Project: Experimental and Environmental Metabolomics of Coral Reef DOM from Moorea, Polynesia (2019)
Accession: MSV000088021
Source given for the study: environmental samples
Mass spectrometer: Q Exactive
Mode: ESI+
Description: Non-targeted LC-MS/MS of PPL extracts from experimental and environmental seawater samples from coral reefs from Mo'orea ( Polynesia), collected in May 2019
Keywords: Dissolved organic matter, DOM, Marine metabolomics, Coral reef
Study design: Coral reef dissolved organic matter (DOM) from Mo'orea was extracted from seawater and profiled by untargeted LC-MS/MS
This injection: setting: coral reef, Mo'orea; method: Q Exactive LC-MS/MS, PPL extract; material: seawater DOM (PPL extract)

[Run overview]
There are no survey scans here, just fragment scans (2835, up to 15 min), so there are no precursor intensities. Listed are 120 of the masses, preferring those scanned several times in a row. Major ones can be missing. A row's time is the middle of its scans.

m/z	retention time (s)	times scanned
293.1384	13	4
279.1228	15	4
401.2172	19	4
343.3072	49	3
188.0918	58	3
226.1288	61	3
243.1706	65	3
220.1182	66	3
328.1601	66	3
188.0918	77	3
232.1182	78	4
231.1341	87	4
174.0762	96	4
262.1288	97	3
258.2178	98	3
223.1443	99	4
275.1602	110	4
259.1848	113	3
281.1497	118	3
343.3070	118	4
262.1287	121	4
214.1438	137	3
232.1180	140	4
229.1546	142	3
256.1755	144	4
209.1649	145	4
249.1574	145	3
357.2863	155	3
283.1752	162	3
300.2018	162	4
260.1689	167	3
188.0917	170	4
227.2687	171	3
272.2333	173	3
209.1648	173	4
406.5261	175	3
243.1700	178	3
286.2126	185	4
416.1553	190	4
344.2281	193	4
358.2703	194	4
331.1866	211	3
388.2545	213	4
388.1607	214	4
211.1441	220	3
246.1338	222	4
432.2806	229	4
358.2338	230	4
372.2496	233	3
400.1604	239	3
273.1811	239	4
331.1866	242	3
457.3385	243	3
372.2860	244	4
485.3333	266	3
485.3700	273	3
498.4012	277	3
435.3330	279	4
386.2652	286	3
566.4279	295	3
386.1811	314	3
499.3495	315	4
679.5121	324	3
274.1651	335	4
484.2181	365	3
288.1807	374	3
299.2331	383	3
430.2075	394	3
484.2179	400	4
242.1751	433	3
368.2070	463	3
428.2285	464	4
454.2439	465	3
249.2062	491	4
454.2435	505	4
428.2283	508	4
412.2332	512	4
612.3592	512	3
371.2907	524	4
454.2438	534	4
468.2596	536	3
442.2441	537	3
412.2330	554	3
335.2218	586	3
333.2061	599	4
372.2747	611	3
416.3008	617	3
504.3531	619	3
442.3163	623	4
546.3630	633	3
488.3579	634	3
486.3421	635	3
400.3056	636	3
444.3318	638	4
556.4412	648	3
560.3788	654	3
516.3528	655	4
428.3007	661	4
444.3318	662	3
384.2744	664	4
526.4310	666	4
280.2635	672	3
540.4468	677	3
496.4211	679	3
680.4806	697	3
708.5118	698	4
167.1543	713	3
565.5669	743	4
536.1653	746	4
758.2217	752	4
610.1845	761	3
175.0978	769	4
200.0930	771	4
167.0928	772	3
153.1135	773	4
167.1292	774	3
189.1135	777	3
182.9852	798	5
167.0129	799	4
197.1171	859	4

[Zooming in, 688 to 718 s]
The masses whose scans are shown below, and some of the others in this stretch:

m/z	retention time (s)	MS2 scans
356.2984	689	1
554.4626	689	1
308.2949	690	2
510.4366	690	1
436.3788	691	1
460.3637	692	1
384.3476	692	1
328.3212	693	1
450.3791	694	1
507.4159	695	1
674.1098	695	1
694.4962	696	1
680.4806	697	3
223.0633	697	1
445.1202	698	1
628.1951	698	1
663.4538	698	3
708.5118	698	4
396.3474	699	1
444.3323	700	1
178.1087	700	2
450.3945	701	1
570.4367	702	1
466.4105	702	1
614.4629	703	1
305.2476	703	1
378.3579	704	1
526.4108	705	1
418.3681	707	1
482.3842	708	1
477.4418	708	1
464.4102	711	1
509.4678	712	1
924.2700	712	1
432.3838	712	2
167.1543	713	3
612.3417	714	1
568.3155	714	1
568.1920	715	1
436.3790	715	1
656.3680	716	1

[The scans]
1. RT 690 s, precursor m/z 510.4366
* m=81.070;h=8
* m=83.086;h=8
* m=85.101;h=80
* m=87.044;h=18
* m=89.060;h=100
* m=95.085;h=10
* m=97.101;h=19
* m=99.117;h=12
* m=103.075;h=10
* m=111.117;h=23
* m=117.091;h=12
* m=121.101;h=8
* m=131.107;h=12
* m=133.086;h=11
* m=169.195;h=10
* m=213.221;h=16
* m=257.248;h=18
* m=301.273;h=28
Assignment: Tentatively CCCCCCCCCCCCCCCOCCOCCOCCOCCOCCOCCO or a related isomer (C27H56O7, [M+NH4]+). Estimated probability 0.52. Class: Organooxygen compounds.
Peak assignments: 81.070 = C6H9+ | 83.086 = C6H11+ | 85.101 = C6H13+ | 87.044 = C4H7O2+ | 95.085 = C7H11+ | 97.101 = C7H13+ | 99.117 = C7H15+ | 103.075 = C5H11O2+ | 111.117 = C8H15+ | 117.091 = C6H13O2+ | 121.101 = C9H13+ | 131.107 = C7H15O2+ | 169.195 = C12H25+ | 213.221 = C14H29O+ | 257.248 = C16H33O2+

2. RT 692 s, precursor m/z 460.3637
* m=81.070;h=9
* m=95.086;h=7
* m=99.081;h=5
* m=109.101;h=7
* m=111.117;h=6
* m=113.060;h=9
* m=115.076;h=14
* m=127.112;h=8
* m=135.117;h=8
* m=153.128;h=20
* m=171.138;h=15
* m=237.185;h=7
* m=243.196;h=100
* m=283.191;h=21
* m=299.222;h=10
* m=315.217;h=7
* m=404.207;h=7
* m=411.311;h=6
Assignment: Best ion formula, uncertain: C25H50NO6+. Estimated probability 0.52.
Peak assignments: 81.070 = C6H9+ | 95.086 = C7H11+ | 99.081 = C6H11O+ | 109.101 = C8H13+ | 111.117 = C8H15+ | 113.060 = C6H9O2+ | 115.076 = C6H11O2+ | 127.112 = C8H15O+ | 135.117 = C10H15+ | 153.128 = C10H17O+ | 171.138 = C10H19O2+ | 237.185 = C15H25O2+ | 243.196 = C14H27O3+ | 299.222 = C17H31O4+ | 315.217 = C17H31O5+ | 411.311 = C24H43O5+

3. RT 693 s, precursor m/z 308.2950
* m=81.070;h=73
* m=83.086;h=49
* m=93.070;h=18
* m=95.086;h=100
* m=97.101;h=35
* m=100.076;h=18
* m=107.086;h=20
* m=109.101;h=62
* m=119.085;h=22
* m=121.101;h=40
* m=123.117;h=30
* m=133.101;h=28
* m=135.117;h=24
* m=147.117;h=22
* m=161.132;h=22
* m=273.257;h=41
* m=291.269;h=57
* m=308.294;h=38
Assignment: A weak lead: FA 20:2 amide, C20H37NO, [M+H]+. Estimated probability 0.50.
Peak assignments: 81.070 = C6H9+ | 83.086 = C6H11+ | 93.070 = C7H9+ | 95.086 = C7H11+ | 97.101 = C7H13+ | 100.076 = C5H10NO+ | 107.086 = C8H11+ | 109.101 = C8H13+ | 119.085 = C9H11+ | 121.101 = C9H13+ | 123.117 = C9H15+ | 133.101 = C10H13+ | 135.117 = C10H15+ | 147.117 = C11H15+ | 161.132 = C12H17+ | 273.257 = C20H33+ | 291.269 = C20H35O+ | 308.294 = precursor

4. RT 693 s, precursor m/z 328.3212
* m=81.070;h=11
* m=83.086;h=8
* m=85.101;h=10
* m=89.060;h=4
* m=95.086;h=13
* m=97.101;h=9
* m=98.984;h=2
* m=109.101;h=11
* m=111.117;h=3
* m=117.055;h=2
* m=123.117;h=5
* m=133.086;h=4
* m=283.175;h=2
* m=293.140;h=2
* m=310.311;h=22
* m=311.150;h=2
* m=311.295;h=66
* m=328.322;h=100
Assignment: [M+H]+ of C20H41NO2; probably NAE 18:0, CCCCCCCCCCCCCCCCCC(=O)NCCO or a near isomer. Estimated probability 0.81. Class: Organonitrogen compounds.
Peak assignments: 81.070 = C6H9+ | 83.086 = C6H11+ | 85.101 = C6H13+ | 95.086 = C7H11+ | 97.101 = C7H13+ | 109.101 = C8H13+ | 111.117 = C8H15+ | 123.117 = C9H15+ | 310.311 = C20H40NO+ | 311.295 = C20H39O2+ | 328.322 = precursor

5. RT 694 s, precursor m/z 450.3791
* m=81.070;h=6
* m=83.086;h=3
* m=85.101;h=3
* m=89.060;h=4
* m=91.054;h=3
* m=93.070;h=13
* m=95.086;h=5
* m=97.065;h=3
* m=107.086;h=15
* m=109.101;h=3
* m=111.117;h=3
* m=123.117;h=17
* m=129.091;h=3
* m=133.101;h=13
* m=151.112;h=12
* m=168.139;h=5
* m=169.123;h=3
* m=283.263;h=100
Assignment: C24H52NO6+; most likely C24H48O6 as [M+NH4]+. No structure assigned. Much of the strong signal is not assigned to this ion.

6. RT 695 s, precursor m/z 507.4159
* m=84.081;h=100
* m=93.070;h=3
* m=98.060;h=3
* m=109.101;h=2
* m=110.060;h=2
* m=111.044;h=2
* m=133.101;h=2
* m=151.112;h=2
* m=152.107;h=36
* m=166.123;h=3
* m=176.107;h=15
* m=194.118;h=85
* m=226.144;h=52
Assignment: Best ion formula, uncertain: C30H55N2O4+. Estimated probability 0.63.
Peak assignments: 84.081 = C5H10N+ | 152.107 = C9H14NO+ | 176.107 = C11H14NO+ | 194.118 = C11H16NO2+ | 226.144 = C12H20NO3+

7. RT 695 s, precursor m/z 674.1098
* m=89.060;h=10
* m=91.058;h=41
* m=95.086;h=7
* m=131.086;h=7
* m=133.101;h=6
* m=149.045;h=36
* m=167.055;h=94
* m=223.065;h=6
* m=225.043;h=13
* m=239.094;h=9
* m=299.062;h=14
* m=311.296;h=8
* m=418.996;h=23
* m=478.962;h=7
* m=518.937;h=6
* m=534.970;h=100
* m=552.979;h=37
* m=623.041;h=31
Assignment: Fragments with one fitting formula: 149.045 C5H9O5+, 133.101 C10H13+, 131.086 C10H11+, 95.086 C7H11+, 89.060 C4H9O2+. No confident formula. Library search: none.

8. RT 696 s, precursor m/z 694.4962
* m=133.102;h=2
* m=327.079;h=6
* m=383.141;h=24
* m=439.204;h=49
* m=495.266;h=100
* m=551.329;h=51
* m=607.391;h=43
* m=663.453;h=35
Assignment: Losses from the precursor: CH5N to 663.453. Tentative formulas, best first: C43H69NO4P+ 0.23. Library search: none.

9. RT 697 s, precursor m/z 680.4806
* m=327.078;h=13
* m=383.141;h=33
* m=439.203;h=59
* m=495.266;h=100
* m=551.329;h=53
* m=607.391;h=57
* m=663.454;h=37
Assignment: [M+NH4]+ of C42H63O4P, probably Tris(2,4-di-tert-butylphenyl)phosphate, CC(C)(C)c1ccc(OP(=O)(Oc2ccc(C(C)(C)C)cc2C(C)(C)C)Oc2ccc(C(C)(C)C)cc2C(C)(C)C)c(C(C)(C)C)c1. Estimated probability 0.84. Class: Organic phosphoric acids and derivatives.
Peak assignments: 327.078 = C18H16O4P+ | 383.141 = C22H24O4P+ | 439.203 = C26H32O4P+ | 495.266 = C30H40O4P+ | 551.329 = C34H48O4P+ | 607.391 = C38H56O4P+ | 663.454 = C42H64O4P+
Possible structures for C42H63O4P [M+NH4]+ (probability): Tris(2,4-di-tert-butylphenyl)phosphate, CC(C)(C)c1ccc(OP(=O)(Oc2ccc(C(C)(C)C)cc2C(C)(C)C)Oc2ccc(C(C)(C)C)cc2C(C)(C)C)c(C(C)(C)C)c1, p=0.84 | other, p=0.16

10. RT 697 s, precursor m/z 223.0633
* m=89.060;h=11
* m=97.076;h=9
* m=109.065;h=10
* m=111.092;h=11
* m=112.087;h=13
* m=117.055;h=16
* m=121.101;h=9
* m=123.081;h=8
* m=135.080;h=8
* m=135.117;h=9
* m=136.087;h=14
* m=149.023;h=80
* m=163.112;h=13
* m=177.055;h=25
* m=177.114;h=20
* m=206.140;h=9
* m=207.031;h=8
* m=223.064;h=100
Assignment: Fragments with one fitting formula: 136.087 C7H10N3+, 135.080 C9H11O+, 117.055 C5H9O3+, 111.092 C6H11N2+, 109.065 C7H9O+, 97.076 C5H9N2+, 89.060 C4H9O2+. No confident formula. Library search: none.

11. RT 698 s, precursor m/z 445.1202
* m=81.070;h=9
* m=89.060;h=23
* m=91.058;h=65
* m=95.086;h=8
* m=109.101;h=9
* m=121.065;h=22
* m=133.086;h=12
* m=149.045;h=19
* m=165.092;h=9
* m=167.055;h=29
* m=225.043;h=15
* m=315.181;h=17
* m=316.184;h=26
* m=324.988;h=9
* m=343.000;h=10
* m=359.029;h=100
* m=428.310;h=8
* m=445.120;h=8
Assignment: Likely siloxane background ion. Estimated probability 0.56.

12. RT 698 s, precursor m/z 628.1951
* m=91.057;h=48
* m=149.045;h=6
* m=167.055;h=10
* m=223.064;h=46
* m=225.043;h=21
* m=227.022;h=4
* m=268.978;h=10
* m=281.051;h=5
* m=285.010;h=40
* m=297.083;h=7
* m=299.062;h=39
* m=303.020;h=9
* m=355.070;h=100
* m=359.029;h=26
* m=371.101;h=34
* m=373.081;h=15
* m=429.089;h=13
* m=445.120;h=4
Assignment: Likely siloxane background ion. Estimated probability 0.95.

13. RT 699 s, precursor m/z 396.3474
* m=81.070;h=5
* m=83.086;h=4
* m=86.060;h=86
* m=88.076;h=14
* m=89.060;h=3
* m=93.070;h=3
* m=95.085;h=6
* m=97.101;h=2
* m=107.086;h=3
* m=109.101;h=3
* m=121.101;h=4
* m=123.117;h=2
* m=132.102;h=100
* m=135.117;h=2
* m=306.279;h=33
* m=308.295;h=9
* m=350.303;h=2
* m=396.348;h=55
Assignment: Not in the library, but it fragments like FA 18:1 amide of gamma-aminobutyric acid offset by +28.0313 = +C2H4. Formula C24H45NO3, [M+H]+. Treat the relationship as a lead only.
Peak assignments: 81.070 = C6H9+ | 83.086 = C6H11+ | 86.060 = C4H8NO+ | 93.070 = C7H9+ | 95.085 = C7H11+ | 97.101 = C7H13+ | 107.086 = C8H11+ | 109.101 = C8H13+ | 121.101 = C9H13+ | 123.117 = C9H15+ | 132.102 = C6H14NO2+ | 135.117 = C10H15+ | 396.348 = precursor

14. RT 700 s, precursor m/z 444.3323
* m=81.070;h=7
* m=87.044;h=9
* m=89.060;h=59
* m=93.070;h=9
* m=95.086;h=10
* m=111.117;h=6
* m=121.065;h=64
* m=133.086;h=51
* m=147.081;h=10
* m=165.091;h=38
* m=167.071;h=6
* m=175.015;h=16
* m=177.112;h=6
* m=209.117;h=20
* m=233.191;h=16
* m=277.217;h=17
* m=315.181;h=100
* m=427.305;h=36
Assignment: [M+NH4]+ of C24H42O6, probably CC(C)(C)CC(C)(C)c1ccc(OCCOCCOCCOCCOCCO)cc1. Estimated probability 0.75. Class: Benzene and substituted derivatives.
Peak assignments: 81.070 = C6H9+ | 87.044 = C4H7O2+ | 93.070 = C7H9+ | 95.086 = C7H11+ | 111.117 = C8H15+ | 121.065 = C8H9O+ | 147.081 = C10H11O+ | 165.091 = C10H13O2+ | 167.071 = C9H11O3+ | 209.117 = C12H17O3+ | 233.191 = C16H25O+ (piece *CCOc1ccc(C(C)(C)CC(C)(C)C)cc1) | 315.181 = C16H27O6+ (piece *c1ccc(OCCOCCOCCOCCOCCO)cc1) | 427.305 = C24H43O6+
Possible structures for C24H42O6 [M+NH4]+ (probability): CC(C)(C)CC(C)(C)c1ccc(OCCOCCOCCOCCOCCO)cc1, p=0.75 | other, p=0.25

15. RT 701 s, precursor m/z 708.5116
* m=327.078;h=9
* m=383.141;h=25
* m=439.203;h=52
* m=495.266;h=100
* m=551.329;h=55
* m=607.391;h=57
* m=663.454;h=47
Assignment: Likely siloxane background ion. This scan alone may not settle the call. Estimated probability 0.93.

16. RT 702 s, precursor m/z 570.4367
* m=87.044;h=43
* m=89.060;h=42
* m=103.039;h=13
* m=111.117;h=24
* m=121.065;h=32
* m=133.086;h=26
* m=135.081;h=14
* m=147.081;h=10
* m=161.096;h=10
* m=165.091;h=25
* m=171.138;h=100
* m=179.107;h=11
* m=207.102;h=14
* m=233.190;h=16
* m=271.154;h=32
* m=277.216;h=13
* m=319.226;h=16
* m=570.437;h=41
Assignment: Best ion formula, uncertain: C32H60NO7+. Estimated probability 0.56.
Peak assignments: 87.044 = C4H7O2+ | 103.039 = C4H7O3+ | 111.117 = C8H15+ | 121.065 = C8H9O+ | 135.081 = C9H11O+ | 147.081 = C10H11O+ | 161.096 = C11H13O+ | 165.091 = C10H13O2+ | 171.138 = C10H19O2+ | 179.107 = C11H15O2+ | 207.102 = C12H15O3+ | 233.190 = C16H25O+ | 271.154 = C14H23O5+ | 277.216 = C18H29O2+ | 570.437 = precursor

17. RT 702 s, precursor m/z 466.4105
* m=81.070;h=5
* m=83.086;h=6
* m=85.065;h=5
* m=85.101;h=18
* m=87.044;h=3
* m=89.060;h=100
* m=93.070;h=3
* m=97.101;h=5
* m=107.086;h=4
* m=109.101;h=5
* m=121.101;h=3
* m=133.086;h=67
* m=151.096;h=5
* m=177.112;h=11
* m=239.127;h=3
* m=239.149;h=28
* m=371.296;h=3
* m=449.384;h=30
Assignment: Tentatively CCCCCCCCCCCCCCCOCCOCCOCCOCCOCCO or a related isomer (C25H52O6, [M+NH4]+). Estimated probability 0.52. Class: Organooxygen compounds.
Peak assignments: 81.070 = C6H9+ | 83.086 = C6H11+ | 85.065 = C5H9O+ | 85.101 = C6H13+ | 97.101 = C7H13+ | 109.101 = C8H13+ | 151.096 = C6H15O4+ | 239.149 = C10H23O6+ | 449.384 = C25H53O6+

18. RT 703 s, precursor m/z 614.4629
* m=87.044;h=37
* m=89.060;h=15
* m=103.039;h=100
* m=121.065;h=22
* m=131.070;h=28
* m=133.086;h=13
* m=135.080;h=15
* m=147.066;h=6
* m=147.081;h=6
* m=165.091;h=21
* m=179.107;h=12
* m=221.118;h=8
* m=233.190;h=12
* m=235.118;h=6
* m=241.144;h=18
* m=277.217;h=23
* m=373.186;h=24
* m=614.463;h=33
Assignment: C34H64NO8+; most likely C34H60O8 as [M+NH4]+. No structure assigned. Estimated probability 0.98.
Peak assignments: 87.044 = C4H7O2+ | 103.039 = C4H7O3+ | 121.065 = C8H9O+ | 131.070 = C6H11O3+ | 135.080 = C9H11O+ | 147.066 = C6H11O4+ | 147.081 = C10H11O+ | 165.091 = C10H13O2+ | 179.107 = C11H15O2+ | 221.118 = C13H17O3+ | 233.190 = C16H25O+ | 235.118 = C10H19O6+ | 241.144 = C13H21O4+ | 277.217 = C18H29O2+ | 373.186 = C18H29O8+ | 614.463 = precursor

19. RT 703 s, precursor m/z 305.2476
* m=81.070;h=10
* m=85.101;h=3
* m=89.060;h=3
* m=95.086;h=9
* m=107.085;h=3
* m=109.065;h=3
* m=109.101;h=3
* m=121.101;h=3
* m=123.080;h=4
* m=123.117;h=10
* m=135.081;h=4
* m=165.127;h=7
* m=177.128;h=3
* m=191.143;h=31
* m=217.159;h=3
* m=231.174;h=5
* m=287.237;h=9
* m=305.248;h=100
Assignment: C20H33O2+; most likely C20H32O2 as [M+H]+. No structure assigned. Estimated probability 0.93.
Peak assignments: 81.070 = C6H9+ | 85.101 = C6H13+ | 95.086 = C7H11+ | 107.085 = C8H11+ | 109.065 = C7H9O+ | 109.101 = C8H13+ | 121.101 = C9H13+ | 123.080 = C8H11O+ | 123.117 = C9H15+ | 135.081 = C9H11O+ | 165.127 = C11H17O+ | 177.128 = C12H17O+ | 191.143 = C13H19O+ | 217.159 = C15H21O+ | 231.174 = C16H23O+ | 287.237 = C20H31O+ | 305.248 = precursor

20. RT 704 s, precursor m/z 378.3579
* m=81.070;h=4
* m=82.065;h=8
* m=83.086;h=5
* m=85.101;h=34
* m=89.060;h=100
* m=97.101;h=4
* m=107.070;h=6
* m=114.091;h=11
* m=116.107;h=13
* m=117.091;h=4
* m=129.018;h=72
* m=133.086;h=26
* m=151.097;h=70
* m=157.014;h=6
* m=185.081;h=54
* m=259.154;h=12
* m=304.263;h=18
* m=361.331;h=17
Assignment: C21H48NO4+; most likely C21H44O4 as [M+NH4]+. No structure assigned. Estimated probability 0.93. Class: Organooxygen compounds.
Peak assignments: 81.070 = C6H9+ | 83.086 = C6H11+ | 85.101 = C6H13+ | 97.101 = C7H13+ | 107.070 = C4H11O3+ | 117.091 = C6H13O2+ | 151.097 = C6H15O4+ | 361.331 = C21H45O4+
Possible structures for C21H44O4 [M+NH4]+ (probability): 2-[2-(2-pentadecoxyethoxy)ethoxy]ethanol, CCCCCCCCCCCCCCCOCCOCCOCCO, p=0.46 | other, p=0.54

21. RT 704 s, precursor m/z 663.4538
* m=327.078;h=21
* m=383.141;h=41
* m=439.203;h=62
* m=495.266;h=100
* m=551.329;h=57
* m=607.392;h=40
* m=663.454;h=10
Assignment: Elutes with scan 9, and the two masses fit one molecule, C42H63O4P, as [M+NH4]+ there and [M+H]+ here. Tris(2,4-di-tert-butylphenyl)phosphate, C42H63O4P, [M+H]+, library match (level 2). SMILES C(C)(C)(C)c1cc(C(C)(C)C)ccc1OP(=O)(Oc1ccc(C(C)(C)C)cc1C(C)(C)C)Oc1ccc(C(C)(C)C)cc1C(C)(C)C. Belongs to Organic acids and derivatives > Organic phosphoric acids and derivatives.
Peak assignments: 383.141 = C22H24O4P+ | 439.203 = C26H32O4P+ | 495.266 = C30H40O4P+ | 551.329 = C34H48O4P+ | 607.392 = C38H56O4P+ | 663.454 = precursor

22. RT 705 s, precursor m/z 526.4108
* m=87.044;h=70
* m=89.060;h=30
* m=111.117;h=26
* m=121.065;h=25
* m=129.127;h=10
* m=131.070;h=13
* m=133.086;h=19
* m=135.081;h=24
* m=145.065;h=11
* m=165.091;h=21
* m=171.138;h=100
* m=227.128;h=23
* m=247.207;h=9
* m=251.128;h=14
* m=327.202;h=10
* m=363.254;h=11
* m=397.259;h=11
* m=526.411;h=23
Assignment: Best ion formula, uncertain: C30H56NO6+. Estimated probability 0.56.
Peak assignments: 87.044 = C4H7O2+ | 111.117 = C8H15+ | 121.065 = C8H9O+ | 129.127 = C8H17O+ | 131.070 = C6H11O3+ | 135.081 = C9H11O+ | 145.065 = C10H9O+ | 165.091 = C10H13O2+ | 171.138 = C10H19O2+ | 227.128 = C12H19O4+ | 247.207 = C17H27O+ | 251.128 = C14H19O4+ | 397.259 = C22H37O6+ | 526.411 = precursor

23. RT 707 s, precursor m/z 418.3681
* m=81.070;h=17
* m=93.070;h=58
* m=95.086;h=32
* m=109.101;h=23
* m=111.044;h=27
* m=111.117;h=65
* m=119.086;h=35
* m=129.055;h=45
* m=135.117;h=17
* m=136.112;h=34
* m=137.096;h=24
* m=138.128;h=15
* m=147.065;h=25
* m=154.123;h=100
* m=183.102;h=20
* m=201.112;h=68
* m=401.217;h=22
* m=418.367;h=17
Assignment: Best ion formula, uncertain: C27H48NO2+. Estimated probability 0.60.
Peak assignments: 81.070 = C6H9+ | 93.070 = C7H9+ | 95.086 = C7H11+ | 109.101 = C8H13+ | 111.044 = C6H7O2+ | 111.117 = C8H15+ | 119.086 = C9H11+ | 135.117 = C10H15+ | 136.112 = C9H14N+ | 137.096 = C9H13O+ | 138.128 = C9H16N+ | 154.123 = C9H16NO+ | 418.367 = precursor

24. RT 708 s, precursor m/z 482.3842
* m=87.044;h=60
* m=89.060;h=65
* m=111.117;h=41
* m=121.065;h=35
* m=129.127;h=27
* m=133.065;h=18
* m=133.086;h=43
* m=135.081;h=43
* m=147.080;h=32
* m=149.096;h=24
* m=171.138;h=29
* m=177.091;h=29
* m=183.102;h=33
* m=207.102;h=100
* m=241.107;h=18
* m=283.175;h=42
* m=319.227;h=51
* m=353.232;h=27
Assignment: C28H52NO5+; most likely C28H48O5 as [M+NH4]+. No structure assigned. Estimated probability 0.92.
Peak assignments: 87.044 = C4H7O2+ | 111.117 = C8H15+ | 121.065 = C8H9O+ | 129.127 = C8H17O+ | 133.065 = C9H9O+ | 135.081 = C9H11O+ | 147.080 = C10H11O+ | 149.096 = C10H13O+ | 171.138 = C10H19O2+ | 177.091 = C11H13O2+ | 183.102 = C10H15O3+ | 207.102 = C12H15O3+ | 241.107 = C12H17O5+ | 353.232 = C20H33O5+

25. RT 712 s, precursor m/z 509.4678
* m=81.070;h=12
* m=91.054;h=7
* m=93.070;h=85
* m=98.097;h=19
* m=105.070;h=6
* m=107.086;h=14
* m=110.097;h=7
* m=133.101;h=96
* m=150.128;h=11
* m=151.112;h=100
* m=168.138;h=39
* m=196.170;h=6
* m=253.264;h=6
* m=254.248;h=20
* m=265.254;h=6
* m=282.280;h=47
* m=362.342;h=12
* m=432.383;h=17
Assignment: Best ion formula, uncertain: C31H61N2O3+. Another ion of the same compound would help confirm this. Estimated probability 0.63.
Peak assignments: 81.070 = C6H9+ | 91.054 = C7H7+ | 93.070 = C7H9+ | 98.097 = C6H12N+ | 105.070 = C8H9+ | 107.086 = C8H11+ | 110.097 = C7H12N+ | 133.101 = C10H13+ | 150.128 = C10H16N+ | 151.112 = C10H15O+ | 168.138 = C10H18NO+ | 196.170 = C12H22NO+ | 253.264 = C16H33N2+ | 254.248 = C16H32NO+ | 265.254 = C18H33O+ | 282.280 = C18H36NO+ | 362.342 = C24H44NO+ | 432.383 = C28H50NO2+

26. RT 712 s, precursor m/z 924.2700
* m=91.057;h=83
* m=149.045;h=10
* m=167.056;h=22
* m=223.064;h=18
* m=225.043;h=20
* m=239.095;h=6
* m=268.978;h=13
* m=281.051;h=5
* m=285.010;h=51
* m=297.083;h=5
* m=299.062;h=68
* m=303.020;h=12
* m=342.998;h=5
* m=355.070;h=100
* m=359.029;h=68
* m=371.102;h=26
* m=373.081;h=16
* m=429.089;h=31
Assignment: Likely siloxane background ion. Estimated probability 0.95.

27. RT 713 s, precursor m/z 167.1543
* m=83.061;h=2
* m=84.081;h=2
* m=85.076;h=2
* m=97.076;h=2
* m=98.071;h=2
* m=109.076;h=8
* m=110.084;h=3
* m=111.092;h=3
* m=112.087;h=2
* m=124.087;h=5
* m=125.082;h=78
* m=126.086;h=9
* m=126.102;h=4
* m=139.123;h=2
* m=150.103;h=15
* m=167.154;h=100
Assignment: Best ion formula, uncertain: C10H19N2+. This spectrum alone may not be enough to confirm it.

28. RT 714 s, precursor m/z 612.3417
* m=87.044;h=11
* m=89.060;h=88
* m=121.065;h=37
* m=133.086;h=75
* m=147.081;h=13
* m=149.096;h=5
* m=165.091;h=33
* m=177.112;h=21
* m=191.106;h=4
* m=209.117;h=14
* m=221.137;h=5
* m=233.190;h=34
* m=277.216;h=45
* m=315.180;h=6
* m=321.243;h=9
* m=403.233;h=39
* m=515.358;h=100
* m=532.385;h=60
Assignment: Ion formula C28H54NO11S+; adduct and structure open. Estimated probability 0.97. Class: Benzene and substituted derivatives.
Peak assignments: 87.044 = C4H7O2+ | 89.060 = C4H9O2+ | 121.065 = C8H9O+ | 133.086 = C6H13O3+ | 147.081 = C10H11O+ | 149.096 = C10H13O+ | 165.091 = C10H13O2+ | 177.112 = C8H17O4+ | 191.106 = C12H15O2+ | 209.117 = C12H17O3+ | 233.190 = C16H25O+ | 277.216 = C18H29O2+ | 315.180 = C16H27O6+ | 321.243 = C20H33O3+ | 403.233 = C20H35O8+ | 515.358 = C28H51O8+ | 532.385 = C28H54NO8+

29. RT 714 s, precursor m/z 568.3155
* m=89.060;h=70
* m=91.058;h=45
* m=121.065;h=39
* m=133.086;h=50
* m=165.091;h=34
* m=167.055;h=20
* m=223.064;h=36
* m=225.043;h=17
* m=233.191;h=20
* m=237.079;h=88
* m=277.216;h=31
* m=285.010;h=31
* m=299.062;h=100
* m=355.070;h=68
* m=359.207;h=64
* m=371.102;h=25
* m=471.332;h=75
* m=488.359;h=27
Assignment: Losses from the precursor: SO3 to 488.359. Fragments with one fitting formula: 133.086 C6H13O3+, 121.065 C8H9O+, 89.060 C4H9O2+. Commonly read as 133.086 (polyethylene glycol unit), 89.060 (polyethylene glycol unit), though other structures fit. No confident formula. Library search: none.

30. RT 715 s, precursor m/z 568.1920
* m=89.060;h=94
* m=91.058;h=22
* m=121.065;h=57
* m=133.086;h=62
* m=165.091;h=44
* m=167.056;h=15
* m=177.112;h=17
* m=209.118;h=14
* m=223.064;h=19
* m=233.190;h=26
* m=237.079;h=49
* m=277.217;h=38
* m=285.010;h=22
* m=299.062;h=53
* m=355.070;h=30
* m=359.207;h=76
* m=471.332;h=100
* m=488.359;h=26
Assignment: Likely siloxane background ion. This scan alone may not settle the call. Estimated probability 0.93.

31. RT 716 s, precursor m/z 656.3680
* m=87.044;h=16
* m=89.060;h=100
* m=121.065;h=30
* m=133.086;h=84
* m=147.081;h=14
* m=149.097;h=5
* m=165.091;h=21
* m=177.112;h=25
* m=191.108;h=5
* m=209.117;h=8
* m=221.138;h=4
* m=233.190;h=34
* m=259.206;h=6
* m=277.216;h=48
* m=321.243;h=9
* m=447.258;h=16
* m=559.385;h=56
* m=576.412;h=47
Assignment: Best ion formula, uncertain: C30H58NO12S+. Estimated probability 0.88.
Peak assignments: 87.044 = C4H7O2+ | 89.060 = C4H9O2+ | 121.065 = C8H9O+ | 133.086 = C6H13O3+ | 147.081 = C10H11O+ | 149.097 = C10H13O+ | 165.091 = C10H13O2+ | 177.112 = C8H17O4+ | 191.108 = C12H15O2+ | 209.117 = C12H17O3+ | 221.138 = C10H21O5+ | 233.190 = C16H25O+ | 259.206 = C18H27O+ | 277.216 = C18H29O2+ | 321.243 = C20H33O3+ | 447.258 = C22H39O9+ | 559.385 = C30H55O9+ | 576.412 = C30H58NO9+

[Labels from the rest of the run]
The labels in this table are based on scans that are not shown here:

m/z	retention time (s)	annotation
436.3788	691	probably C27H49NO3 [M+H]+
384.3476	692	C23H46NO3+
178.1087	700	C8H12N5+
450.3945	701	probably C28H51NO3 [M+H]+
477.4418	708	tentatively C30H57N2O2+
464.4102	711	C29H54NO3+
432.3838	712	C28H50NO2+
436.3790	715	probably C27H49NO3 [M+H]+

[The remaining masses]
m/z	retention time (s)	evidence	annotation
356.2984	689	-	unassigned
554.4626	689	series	probably an ethoxylated polymer, one of a series 44.026 Da apart in neutral mass
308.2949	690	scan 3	tentatively FA 20:2 amide, C20H37NO [M+H]+
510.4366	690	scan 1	tentatively CCCCCCCCCCCCCCCOCCOCCOCCOCCOCCOCCO or an isomer, C27H56O7 [M+NH4]+, usually a lab contaminant
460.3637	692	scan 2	tentatively C25H50NO6+
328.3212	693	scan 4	likely NAE 18:0 or an isomer, C20H41NO2 [M+H]+
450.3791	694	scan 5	probably C24H48O6 [M+NH4]+ (the spectrum may be mixed)
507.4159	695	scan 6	tentatively C30H55N2O4+
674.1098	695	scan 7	unassigned
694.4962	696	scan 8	unassigned
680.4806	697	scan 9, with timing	probably [M+NH4]+ of the molecule that gives 663.4538 (putatively Tris(2,4-di-tert-butylphenyl)phosphate), usually a lab contaminant
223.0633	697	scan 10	unassigned
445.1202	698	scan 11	probably a siloxane background ion
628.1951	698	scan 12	probably a siloxane background ion
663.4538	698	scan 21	putatively Tris(2,4-di-tert-butylphenyl)phosphate, C42H63O4P [M+H]+, usually a lab contaminant
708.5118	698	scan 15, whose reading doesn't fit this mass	unassigned
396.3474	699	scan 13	probably C24H45NO3 [M+H]+
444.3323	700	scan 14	likely CC(C)(C)CC(C)(C)c1ccc(OCCOCCOCCOCCOCCO)cc1, C24H42O6 [M+NH4]+, usually a lab contaminant
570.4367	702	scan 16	tentatively C32H60NO7+
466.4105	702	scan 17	tentatively CCCCCCCCCCCCCCCOCCOCCOCCOCCOCCO or an isomer, C25H52O6 [M+NH4]+, usually a lab contaminant
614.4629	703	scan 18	probably C34H60O8 [M+NH4]+
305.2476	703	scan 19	probably C20H32O2 [M+H]+
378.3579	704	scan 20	probably C21H44O4 [M+NH4]+
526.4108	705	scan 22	tentatively C30H56NO6+
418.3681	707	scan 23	tentatively C27H48NO2+
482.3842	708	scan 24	probably C28H48O5 [M+NH4]+
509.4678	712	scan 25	tentatively C31H61N2O3+
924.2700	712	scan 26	probably a siloxane background ion
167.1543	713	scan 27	tentatively C10H19N2+
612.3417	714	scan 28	C28H54NO11S+
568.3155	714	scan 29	unassigned
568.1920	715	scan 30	probably a siloxane background ion
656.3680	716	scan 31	tentatively C30H58NO12S+

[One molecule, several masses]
- At 698 s, 2 masses probably come from one molecule, putatively Tris(2,4-di-tert-butylphenyl)phosphate (C42H63O4P), usually a lab contaminant: 663.4538 [M+H]+ and 680.4806 [M+NH4]+.